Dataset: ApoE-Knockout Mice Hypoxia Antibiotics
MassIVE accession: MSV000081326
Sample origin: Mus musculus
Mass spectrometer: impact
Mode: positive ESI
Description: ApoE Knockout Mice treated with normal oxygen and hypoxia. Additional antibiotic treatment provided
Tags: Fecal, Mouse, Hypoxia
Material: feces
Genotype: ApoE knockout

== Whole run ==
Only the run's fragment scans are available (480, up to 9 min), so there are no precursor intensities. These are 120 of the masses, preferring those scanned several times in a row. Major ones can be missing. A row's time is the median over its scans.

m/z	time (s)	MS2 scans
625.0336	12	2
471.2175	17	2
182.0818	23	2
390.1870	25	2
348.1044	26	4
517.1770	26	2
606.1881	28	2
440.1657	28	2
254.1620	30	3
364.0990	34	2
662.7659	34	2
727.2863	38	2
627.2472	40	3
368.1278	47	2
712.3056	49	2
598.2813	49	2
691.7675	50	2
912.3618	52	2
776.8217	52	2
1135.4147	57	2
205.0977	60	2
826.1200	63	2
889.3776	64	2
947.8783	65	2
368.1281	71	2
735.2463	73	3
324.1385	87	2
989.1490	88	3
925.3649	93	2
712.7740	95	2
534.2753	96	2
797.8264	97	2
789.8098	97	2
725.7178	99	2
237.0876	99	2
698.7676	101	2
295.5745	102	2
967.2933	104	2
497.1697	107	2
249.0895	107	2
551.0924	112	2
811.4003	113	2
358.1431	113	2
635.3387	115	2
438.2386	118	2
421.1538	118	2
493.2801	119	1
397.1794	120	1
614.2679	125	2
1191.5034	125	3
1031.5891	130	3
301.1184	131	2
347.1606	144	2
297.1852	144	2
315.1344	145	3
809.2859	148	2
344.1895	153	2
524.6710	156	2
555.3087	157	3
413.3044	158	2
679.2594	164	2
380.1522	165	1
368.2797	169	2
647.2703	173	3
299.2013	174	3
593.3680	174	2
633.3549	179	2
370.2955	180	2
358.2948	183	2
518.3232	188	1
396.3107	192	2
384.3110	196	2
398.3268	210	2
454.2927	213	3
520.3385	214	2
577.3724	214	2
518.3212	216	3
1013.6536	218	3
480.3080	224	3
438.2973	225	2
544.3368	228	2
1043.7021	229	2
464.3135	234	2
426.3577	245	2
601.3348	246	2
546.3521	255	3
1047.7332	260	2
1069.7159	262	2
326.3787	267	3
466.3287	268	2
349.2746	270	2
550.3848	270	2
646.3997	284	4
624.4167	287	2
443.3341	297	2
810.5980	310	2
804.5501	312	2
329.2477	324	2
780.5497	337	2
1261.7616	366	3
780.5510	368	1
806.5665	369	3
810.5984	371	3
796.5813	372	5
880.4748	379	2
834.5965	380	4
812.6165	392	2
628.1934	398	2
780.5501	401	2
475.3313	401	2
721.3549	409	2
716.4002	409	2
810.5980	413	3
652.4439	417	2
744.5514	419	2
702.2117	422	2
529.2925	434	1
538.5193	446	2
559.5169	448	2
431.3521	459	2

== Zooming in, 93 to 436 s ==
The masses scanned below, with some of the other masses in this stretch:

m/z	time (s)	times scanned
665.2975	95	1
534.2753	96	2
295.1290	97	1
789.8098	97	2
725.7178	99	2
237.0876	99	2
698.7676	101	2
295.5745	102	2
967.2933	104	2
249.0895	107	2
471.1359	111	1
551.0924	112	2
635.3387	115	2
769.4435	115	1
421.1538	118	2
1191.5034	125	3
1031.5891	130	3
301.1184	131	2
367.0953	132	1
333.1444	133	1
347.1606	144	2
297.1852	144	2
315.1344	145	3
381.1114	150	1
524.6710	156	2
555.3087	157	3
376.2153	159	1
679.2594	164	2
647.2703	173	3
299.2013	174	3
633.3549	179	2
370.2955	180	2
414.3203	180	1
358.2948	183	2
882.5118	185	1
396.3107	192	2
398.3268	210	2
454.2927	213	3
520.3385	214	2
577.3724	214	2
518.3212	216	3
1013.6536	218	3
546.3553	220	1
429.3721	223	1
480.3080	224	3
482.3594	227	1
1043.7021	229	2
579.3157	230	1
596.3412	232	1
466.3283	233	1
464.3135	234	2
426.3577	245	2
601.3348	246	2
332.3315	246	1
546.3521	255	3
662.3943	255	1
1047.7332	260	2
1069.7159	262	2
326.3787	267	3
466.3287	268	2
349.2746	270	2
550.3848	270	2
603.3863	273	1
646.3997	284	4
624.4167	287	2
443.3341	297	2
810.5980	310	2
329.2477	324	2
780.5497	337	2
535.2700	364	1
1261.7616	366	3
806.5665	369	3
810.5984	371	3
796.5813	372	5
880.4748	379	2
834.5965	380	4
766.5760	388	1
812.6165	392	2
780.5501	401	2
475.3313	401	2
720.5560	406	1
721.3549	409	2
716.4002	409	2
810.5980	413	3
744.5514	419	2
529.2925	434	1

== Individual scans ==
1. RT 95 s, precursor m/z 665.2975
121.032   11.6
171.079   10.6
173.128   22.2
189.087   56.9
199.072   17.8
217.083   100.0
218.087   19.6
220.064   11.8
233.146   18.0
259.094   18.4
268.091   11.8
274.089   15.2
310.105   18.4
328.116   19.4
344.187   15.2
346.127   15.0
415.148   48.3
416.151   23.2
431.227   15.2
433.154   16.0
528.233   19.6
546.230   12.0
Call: Ion C26H45N6O14+, likely [M+H]+ of C26H44N6O14; structure open. A better scan would help confirm this. Confidence 0.83.
Annotated peaks: 173.128 = C8H17N2O2+

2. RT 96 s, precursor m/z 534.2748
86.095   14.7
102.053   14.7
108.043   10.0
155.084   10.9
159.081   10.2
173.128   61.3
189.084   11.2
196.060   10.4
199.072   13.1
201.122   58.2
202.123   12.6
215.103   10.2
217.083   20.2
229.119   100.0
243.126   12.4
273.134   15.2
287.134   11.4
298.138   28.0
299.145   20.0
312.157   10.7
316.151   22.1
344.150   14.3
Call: Low-mass fragments fit 102.053 C4H8NO2+, 86.095 C5H12N+.

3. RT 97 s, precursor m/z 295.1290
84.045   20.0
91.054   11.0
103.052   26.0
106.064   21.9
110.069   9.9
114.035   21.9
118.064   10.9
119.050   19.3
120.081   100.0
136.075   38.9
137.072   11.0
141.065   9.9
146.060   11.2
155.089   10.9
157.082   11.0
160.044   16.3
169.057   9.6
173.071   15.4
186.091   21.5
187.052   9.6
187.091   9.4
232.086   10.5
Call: Ion C14H19N2O5+, likely [M+H]+ of C14H18N2O5; structure open. Confidence 0.84.
Annotated peaks: 186.091 = C12H12NO+; 173.071 = C10H9N2O+; 146.060 = C9H8NO+; 141.065 = C6H9N2O2+; 137.072 = C7H9N2O+; 136.075 = C8H10NO+; 120.081 = C8H10N+; 119.050 = C8H7O+; 118.064 = C8H8N+; 106.064 = C7H8N+; 103.052 = C3H7N2O2+; 91.054 = C7H7+; 84.045 = C4H6NO+

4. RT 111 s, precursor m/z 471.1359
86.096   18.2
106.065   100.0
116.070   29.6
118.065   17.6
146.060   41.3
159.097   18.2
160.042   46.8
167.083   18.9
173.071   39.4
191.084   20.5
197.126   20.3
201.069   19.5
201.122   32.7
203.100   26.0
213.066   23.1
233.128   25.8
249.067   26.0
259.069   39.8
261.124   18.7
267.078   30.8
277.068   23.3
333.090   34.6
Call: Ion formula probably C19H27N4O6S2+. Confidence 0.69.
Possible structures for C19H26N4O6S2 [M+H]+ (probability): CC1(C)SC(C(NC(=O)C(N)c2ccccc2)C(=O)NC(CS)C(=O)O)NC1C(=O)O (in silico) (17%); none of these (83%)
Annotated peaks: 233.128 = C13H17N2O2+; 201.122 = C9H17N2O3+; 197.126 = C5H17N4O4+; 173.071 = C10H9N2O+; 167.083 = C5H15N2O2S+; 160.042 = C6H10NO2S+; 146.060 = C9H8NO+; 118.065 = C8H8N+; 116.070 = C5H10NO2+; 106.065 = C7H8N+; 86.096 = C5H12N+

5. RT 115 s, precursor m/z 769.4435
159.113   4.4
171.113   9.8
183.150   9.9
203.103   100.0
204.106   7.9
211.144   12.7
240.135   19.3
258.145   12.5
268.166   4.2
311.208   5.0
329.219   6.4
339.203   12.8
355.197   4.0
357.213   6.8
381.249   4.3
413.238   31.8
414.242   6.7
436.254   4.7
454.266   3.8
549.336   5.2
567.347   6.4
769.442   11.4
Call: Ion formula probably C35H61N8O11+. Confidence 0.69.
Annotated peaks: 769.442 = C35H61N8O11+ precursor; 268.166 = C13H22N3O3+; 240.135 = C11H18N3O3+; 211.144 = C11H19N2O2+; 183.150 = C10H19N2O+; 171.113 = C8H15N2O2+; 159.113 = C7H15N2O2+

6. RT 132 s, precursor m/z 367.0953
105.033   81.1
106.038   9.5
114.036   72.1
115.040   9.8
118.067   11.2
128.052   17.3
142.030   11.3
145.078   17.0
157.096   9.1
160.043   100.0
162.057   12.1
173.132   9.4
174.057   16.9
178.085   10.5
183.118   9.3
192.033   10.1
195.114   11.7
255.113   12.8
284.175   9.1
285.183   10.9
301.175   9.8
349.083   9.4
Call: Ion formula probably C16H19N2O6S+. Confidence 0.61.
Possible structures for C16H18N2O6S [M+H]+ (probability): 4-Hydroxypenicillin V, CC1(C)SC2C(NC(=O)COc3ccc(O)cc3)C(=O)N2C1C(=O)O (36%); none of these (64%)
Annotated peaks: 349.083 = C16H17N2O5S+ (H2O lost); 255.113 = C15H15N2O2+; 192.033 = C6H10NO4S+; 183.118 = C14H15+; 178.085 = C10H12NO2+; 173.132 = C13H17+; 162.057 = C6H12NO2S+; 160.043 = C6H10NO2S+; 157.096 = C7H13N2O2+; 145.078 = C6H13N2S+; 128.052 = C6H10NS+; 118.067 = C5H12NS+; 114.036 = C5H8NS+; 105.033 = C7H5O+

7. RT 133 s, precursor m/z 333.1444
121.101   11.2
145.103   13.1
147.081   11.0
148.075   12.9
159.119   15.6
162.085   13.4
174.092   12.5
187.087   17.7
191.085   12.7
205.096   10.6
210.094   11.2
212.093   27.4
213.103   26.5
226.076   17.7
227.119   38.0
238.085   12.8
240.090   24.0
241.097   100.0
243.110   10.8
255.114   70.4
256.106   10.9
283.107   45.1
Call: Ion C17H21N2O5+, likely [M+H]+ of C17H20N2O5; structure open. A better scan would help confirm this. Confidence 0.88.
Annotated peaks: 283.107 = C16H15N2O3+; 255.114 = C15H15N2O2+ (C2H6O3 lost); 241.097 = C14H13N2O2+ (C3H8O3 lost); 238.085 = C15H12NO2+; 227.119 = C14H15N2O+; 213.103 = C13H13N2O+; 212.093 = C10H14NO4+; 205.096 = C11H13N2O2+; 191.085 = C15H11+; 187.087 = C11H11N2O+; 174.092 = C11H12NO+; 148.075 = C9H10NO+; 147.081 = C10H11O+; 121.101 = C9H13+

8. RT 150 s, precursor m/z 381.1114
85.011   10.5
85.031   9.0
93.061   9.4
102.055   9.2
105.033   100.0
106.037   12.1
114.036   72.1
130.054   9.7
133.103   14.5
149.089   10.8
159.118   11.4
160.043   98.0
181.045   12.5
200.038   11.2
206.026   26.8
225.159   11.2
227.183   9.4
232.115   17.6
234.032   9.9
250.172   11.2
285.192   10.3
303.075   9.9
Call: Low-mass fragments fit 102.055 C4H8NO2+. Tentative formulas, best first: C17H21N2O6S+ 0.37.

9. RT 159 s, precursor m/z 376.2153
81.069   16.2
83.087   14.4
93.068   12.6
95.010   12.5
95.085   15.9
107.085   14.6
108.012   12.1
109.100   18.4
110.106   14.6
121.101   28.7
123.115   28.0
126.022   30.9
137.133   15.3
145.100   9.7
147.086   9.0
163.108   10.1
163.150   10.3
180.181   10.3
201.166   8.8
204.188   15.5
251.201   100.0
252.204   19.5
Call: Ion formula probably C18H34NO5S+. A better scan would help confirm this. Confidence 0.77.
Annotated peaks: 251.201 = C16H27O2+; 201.166 = C12H25S+; 163.150 = C12H19+; 145.100 = C11H13+; 137.133 = C10H17+; 126.022 = C2H8NO3S+; 121.101 = C9H13+; 109.100 = C8H13+; 108.012 = C2H6NO2S+; 107.085 = C8H11+; 95.085 = C7H11+; 83.087 = C6H11+; 81.069 = C6H9+

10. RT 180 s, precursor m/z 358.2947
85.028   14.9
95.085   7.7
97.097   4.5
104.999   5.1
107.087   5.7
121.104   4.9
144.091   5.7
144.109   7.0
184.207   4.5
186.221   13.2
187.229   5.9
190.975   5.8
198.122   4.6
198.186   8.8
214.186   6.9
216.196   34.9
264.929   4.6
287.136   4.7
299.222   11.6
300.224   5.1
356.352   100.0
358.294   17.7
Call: Ion formula probably C20H40NO4+. A better scan would help confirm this.

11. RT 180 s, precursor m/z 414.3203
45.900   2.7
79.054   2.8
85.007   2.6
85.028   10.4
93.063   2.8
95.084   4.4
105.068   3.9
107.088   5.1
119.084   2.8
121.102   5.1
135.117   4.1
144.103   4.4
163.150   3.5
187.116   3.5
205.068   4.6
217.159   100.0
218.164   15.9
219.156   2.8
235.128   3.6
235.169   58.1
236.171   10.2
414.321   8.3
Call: Ion formula probably C23H44NO5+. A better scan would help confirm this. Confidence 0.78.
Annotated peaks: 414.321 = C23H44NO5+ precursor; 217.159 = C15H21O+; 144.103 = C7H14NO2+; 135.117 = C10H15+; 121.102 = C9H13+; 85.028 = C4H5O2+

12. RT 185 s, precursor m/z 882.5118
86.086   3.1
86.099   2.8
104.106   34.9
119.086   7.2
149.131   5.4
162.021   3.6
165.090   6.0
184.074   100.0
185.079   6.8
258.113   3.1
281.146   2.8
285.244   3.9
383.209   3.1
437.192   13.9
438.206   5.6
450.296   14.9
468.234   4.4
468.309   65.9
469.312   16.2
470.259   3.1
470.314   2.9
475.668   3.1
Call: Low-mass fragments fit 119.086 C9H11+, 104.106 C5H14NO+.

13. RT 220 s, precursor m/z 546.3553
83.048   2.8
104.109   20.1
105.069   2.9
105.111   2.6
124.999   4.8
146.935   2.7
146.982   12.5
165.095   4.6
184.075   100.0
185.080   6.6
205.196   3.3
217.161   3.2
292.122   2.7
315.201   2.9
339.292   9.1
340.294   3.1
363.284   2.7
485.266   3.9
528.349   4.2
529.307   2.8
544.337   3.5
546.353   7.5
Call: A weak lead: LPC 20:3, C28H52NO7P, [M+H]+. Confidence 0.69.
Annotated peaks: 546.353 = C28H53NO7P+ precursor; 528.349 = C28H51NO6P+ (H2O lost); 339.292 = C21H39O3+; 146.982 = C4H4O4P+; 124.999 = C2H6O4P+; 104.109 = C5H14NO+

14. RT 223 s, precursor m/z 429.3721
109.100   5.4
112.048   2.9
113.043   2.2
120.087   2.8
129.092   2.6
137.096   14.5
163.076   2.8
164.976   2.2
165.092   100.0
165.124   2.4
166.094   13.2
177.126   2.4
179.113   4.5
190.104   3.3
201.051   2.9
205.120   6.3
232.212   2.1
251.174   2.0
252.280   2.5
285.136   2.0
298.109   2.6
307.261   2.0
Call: Ion formula probably C29H49O2+. A better scan would help confirm this. Confidence 0.89.
Annotated peaks: 165.092 = C10H13O2+; 137.096 = C9H13O+; 109.100 = C8H13+

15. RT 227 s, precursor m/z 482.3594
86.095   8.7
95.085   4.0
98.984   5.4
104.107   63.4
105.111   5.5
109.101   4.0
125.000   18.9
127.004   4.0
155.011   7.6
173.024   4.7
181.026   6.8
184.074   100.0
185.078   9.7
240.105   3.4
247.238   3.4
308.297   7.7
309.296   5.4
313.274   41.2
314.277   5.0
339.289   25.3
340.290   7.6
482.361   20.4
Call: Likely the lipid LPC O-16:0 (C24H52NO6P, [M+H]+). Confidence 0.73.
Annotated peaks: 482.361 = C24H53NO6P+ precursor; 339.289 = C21H39O3+; 313.274 = C19H37O3+; 181.026 = C5H10O5P+; 155.011 = C3H8O5P+; 125.000 = C2H6O4P+; 104.107 = C5H14NO+; 98.984 = H4O4P+; 95.085 = C7H11+; 86.095 = C5H12N+

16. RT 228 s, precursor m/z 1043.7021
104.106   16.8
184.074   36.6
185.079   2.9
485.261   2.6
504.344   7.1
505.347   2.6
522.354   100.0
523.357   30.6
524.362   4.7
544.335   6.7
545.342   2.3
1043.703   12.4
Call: Composition C52H105N2O14P2+; not identified further. Some main peaks are unassigned, so the spectrum may be mixed.

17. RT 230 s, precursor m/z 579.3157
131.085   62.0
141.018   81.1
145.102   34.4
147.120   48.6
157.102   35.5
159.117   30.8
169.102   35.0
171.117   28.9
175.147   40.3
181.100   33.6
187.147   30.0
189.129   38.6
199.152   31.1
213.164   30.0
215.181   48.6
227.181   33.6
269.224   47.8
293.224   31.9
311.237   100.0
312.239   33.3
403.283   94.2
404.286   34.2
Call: Ion formula probably C31H47O10+. A better scan would help confirm this. Confidence 0.79.
Annotated peaks: 403.283 = C25H39O4+; 311.237 = C22H31O+; 293.224 = C22H29+; 269.224 = C20H29+; 227.181 = C17H23+; 215.181 = C16H23+; 213.164 = C16H21+; 189.129 = C13H17O+; 187.147 = C14H19+; 181.100 = C14H13+; 175.147 = C13H19+; 171.117 = C13H15+; 169.102 = C13H13+; 159.117 = C12H15+; 157.102 = C12H13+; 145.102 = C11H13+; 141.018 = C6H5O4+; 131.085 = C10H11+

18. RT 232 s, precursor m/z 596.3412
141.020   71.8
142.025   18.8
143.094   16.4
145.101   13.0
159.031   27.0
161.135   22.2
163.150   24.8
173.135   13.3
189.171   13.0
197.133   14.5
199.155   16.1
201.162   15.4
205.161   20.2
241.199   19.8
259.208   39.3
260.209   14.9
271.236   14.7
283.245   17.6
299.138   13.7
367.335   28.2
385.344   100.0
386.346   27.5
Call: Ion formula probably C31H50NO10+. This ion alone may not settle the call. Confidence 0.76.
Annotated peaks: 385.344 = C27H45O+; 367.335 = C27H43+; 259.208 = C18H27O+; 201.162 = C15H21+; 197.133 = C15H17+; 145.101 = C11H13+

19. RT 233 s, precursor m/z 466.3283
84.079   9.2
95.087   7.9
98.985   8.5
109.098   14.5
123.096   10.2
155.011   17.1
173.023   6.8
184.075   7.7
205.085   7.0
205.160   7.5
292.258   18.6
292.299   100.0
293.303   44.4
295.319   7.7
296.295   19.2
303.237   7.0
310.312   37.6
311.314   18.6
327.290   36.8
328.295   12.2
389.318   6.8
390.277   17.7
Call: A weak lead: LPE O-18:1, C23H48NO6P, [M+H]+. Confidence 0.59.
Annotated peaks: 390.277 = C20H41NO4P+ (C3H8O2 lost); 389.318 = C22H46O3P+ (CH3NO3 lost); 327.290 = C20H39O3+; 310.312 = C20H40NO+; 296.295 = C19H38NO+; 292.299 = C20H38N+; 205.160 = C14H21O+; 205.085 = C12H13O3+; 155.011 = C3H8O5P+; 98.985 = H4O4P+; 95.087 = C7H11+

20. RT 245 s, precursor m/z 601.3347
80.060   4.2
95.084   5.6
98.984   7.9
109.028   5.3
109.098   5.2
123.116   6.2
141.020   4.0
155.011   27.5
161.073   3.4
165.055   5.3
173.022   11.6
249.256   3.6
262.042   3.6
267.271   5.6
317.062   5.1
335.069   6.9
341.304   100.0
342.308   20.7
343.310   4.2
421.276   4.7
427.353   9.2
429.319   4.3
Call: Likely the lipid LPI 18:0 (C27H53O12P, [M+H]+). Confidence 0.73.
Annotated peaks: 429.319 = C24H45O6+; 421.276 = C21H41O8+; 341.304 = C21H41O3+; 267.271 = C18H35O+; 165.055 = C9H9O3+; 123.116 = C9H15+; 109.028 = C6H5O2+; 98.984 = H4O4P+; 95.084 = C7H11+

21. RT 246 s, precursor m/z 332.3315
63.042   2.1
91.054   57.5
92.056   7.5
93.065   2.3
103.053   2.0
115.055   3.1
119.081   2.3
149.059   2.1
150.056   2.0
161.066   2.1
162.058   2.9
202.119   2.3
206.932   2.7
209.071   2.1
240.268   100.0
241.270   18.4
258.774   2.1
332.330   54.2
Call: Composition C23H42N+; not identified further. A better scan would help confirm this. Confidence 0.97.
Annotated peaks: 332.330 = C23H42N+ precursor; 240.268 = C16H34N+ (C7H8 lost); 91.054 = C7H7+

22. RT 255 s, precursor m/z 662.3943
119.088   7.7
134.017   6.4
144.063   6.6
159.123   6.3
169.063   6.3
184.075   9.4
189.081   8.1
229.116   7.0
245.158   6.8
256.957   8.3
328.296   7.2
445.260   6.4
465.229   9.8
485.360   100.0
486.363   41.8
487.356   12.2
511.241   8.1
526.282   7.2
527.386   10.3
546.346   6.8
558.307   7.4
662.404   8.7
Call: Low-mass fragments fit 159.123 C6H15N4O+.

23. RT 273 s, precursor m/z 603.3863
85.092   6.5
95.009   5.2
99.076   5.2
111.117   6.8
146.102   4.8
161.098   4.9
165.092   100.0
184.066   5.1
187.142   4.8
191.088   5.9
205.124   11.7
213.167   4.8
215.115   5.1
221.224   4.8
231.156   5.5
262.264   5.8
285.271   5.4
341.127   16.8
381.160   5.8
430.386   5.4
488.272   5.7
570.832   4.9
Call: Ion formula probably C35H55O8+. A better scan would help confirm this. Confidence 0.78.
Annotated peaks: 221.224 = C16H29+; 205.124 = C13H17O2+; 165.092 = C10H13O2+; 111.117 = C8H15+

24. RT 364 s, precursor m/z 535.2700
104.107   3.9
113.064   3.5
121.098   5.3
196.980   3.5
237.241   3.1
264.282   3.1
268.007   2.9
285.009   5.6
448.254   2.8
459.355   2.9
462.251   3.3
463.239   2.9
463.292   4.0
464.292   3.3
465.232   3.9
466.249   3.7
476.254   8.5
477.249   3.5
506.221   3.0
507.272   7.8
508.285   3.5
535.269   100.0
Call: Neutral losses: CO to 507.272. Low-mass fragments fit 104.107 C5H14NO+.

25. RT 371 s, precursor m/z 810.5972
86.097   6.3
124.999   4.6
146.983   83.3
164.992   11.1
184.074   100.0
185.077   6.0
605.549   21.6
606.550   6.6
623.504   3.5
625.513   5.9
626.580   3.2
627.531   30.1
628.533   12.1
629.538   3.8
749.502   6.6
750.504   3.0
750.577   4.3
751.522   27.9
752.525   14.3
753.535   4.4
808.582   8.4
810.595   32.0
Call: Composition C44H86NNaO8P+; not identified further. Confidence 0.95. Class: Glycerophospholipids.
Annotated peaks: 810.595 = C44H86NNaO8P+ precursor; 753.535 = C41H79NaO8P+ (C3H7N lost); 752.525 = C40H76NNaO8P+ (C4H10 lost); 751.522 = C41H77NaO8P+ (C3H9N lost); 750.577 = C42H82NNaO6P+ (C2H4O2 lost); 164.992 = C2H7NaO5P+; 86.097 = C5H12N+

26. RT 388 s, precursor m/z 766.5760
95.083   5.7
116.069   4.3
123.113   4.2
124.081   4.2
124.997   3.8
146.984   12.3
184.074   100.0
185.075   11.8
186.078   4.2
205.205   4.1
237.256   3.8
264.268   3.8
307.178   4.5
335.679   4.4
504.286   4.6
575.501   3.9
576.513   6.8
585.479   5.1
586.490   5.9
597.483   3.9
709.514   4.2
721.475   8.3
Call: Composition C44H81NO7P+; not identified further. Confidence 0.97.
Annotated peaks: 709.514 = C41H74O7P+ (C3H7N lost); 586.490 = C34H69NO4P+; 576.513 = C33H71NO4P+; 146.984 = C4H4O4P+; 116.069 = C5H10NO2+

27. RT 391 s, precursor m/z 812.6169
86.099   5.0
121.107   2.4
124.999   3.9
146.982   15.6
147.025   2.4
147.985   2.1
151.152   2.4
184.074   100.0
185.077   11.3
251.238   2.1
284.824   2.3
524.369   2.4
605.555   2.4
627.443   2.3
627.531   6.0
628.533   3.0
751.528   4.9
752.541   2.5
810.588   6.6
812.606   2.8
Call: Ion C46H87NO8P+, likely [M+H]+ of C46H86NO8P; structure open. Confidence 0.98.
Annotated peaks: 627.531 = C41H71O4+; 146.982 = C4H4O4P+

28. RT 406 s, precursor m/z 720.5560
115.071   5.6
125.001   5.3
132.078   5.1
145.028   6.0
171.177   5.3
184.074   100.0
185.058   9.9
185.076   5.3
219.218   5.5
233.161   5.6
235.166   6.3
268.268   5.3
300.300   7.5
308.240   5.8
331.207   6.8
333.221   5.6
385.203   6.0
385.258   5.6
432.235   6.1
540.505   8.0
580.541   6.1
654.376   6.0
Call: Lipid: PC 31:0 (C39H78NO8P, [M+H]+).
Annotated peaks: 331.207 = C24H27O+; 308.240 = C15H34NO5+; 145.028 = C9H5O2+; 125.001 = C2H6O4P+

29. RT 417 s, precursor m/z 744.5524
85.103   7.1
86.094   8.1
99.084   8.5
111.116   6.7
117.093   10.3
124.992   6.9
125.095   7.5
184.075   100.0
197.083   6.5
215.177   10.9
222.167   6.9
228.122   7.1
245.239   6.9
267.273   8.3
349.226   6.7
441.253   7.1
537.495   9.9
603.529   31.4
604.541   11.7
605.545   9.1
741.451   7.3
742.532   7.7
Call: Composition C41H79NO8P+; not identified further. Confidence 0.97.
Annotated peaks: 604.541 = C35H75NO4P+; 228.122 = C11H18NO4+; 125.095 = C8H13O+; 111.116 = C8H15+; 85.103 = C6H13+

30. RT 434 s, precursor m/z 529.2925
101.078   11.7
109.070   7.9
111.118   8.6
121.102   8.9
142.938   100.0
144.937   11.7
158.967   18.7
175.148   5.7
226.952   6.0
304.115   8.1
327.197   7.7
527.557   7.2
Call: Low-mass fragments fit 121.102 C9H13+, 111.118 C8H15+.

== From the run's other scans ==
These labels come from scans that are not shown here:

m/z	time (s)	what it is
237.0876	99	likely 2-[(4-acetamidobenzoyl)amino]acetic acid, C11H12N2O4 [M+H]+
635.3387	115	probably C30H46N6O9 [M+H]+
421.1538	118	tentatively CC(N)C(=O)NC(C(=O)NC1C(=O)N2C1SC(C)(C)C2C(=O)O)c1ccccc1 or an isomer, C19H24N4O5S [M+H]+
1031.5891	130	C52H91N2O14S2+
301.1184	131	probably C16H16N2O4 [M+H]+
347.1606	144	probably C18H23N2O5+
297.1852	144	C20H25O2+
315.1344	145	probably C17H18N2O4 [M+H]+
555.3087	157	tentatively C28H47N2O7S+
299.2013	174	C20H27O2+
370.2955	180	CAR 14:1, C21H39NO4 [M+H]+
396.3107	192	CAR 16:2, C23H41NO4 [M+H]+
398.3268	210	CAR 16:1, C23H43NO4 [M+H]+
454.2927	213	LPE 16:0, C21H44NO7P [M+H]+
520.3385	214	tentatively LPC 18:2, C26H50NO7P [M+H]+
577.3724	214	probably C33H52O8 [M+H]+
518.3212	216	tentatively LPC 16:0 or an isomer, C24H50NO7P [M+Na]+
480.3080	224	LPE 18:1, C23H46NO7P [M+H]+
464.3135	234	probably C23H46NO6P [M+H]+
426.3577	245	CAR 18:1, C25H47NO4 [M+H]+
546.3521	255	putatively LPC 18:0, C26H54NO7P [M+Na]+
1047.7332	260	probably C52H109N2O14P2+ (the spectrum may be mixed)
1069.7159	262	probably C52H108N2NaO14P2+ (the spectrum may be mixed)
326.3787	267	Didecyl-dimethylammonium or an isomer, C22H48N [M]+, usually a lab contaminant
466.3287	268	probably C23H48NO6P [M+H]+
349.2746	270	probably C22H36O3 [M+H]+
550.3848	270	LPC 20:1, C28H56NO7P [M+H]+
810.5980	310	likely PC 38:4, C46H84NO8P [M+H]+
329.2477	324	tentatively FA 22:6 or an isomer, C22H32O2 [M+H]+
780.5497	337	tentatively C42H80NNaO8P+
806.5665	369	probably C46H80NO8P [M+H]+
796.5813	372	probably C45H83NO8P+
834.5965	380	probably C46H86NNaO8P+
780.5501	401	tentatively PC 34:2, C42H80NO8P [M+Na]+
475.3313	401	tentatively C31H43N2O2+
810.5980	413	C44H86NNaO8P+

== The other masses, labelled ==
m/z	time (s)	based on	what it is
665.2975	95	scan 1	probably C26H44N6O14 [M+H]+
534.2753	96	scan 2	unknown
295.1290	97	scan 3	probably C14H18N2O5 [M+H]+
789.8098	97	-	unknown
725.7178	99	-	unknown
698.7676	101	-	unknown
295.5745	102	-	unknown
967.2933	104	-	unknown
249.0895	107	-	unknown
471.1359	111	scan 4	tentatively C19H27N4O6S2+
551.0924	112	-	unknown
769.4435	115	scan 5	tentatively C35H61N8O11+
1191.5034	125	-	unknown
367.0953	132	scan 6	tentatively C16H19N2O6S+
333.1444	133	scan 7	probably C17H20N2O5 [M+H]+
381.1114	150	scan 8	unknown
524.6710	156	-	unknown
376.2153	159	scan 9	tentatively C18H34NO5S+
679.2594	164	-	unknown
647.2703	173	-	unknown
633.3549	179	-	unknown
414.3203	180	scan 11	tentatively C23H44NO5+
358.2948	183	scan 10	tentatively C20H40NO4+
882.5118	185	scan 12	unknown
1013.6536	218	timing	probably [2M+Na]+ of the molecule that gives 518.3212 (tentatively LPC 16:0 or an isomer)
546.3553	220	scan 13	tentatively LPC 20:3, C28H52NO7P [M+H]+
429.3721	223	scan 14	tentatively C29H49O2+
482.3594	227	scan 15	likely LPC O-16:0, C24H52NO6P [M+H]+
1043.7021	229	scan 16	probably C52H105N2O14P2+ (the spectrum may be mixed)
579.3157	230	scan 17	tentatively C31H47O10+
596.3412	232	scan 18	tentatively C31H50NO10+
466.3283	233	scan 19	tentatively LPE O-18:1, C23H48NO6P [M+H]+
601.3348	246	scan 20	likely LPI 18:0, C27H53O12P [M+H]+
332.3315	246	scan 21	probably C23H42N+
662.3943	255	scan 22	unknown
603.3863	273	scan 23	tentatively C35H55O8+
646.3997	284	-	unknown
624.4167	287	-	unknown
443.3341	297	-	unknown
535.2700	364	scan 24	unknown
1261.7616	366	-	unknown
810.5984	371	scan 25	C44H86NNaO8P+
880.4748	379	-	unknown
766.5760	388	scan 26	C44H81NO7P+
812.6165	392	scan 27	probably C46H86NO8P [M+H]+
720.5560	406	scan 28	PC 31:0, C39H78NO8P [M+H]+
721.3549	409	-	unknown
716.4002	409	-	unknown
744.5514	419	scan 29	C41H79NO8P+
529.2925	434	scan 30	unknown

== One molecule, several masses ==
- At 216 s, 2 masses probably come from one molecule, tentatively LPC 16:0 or an isomer (C24H50NO7P): 518.3212 [M+Na]+ and 1013.6536 [2M+Na]+.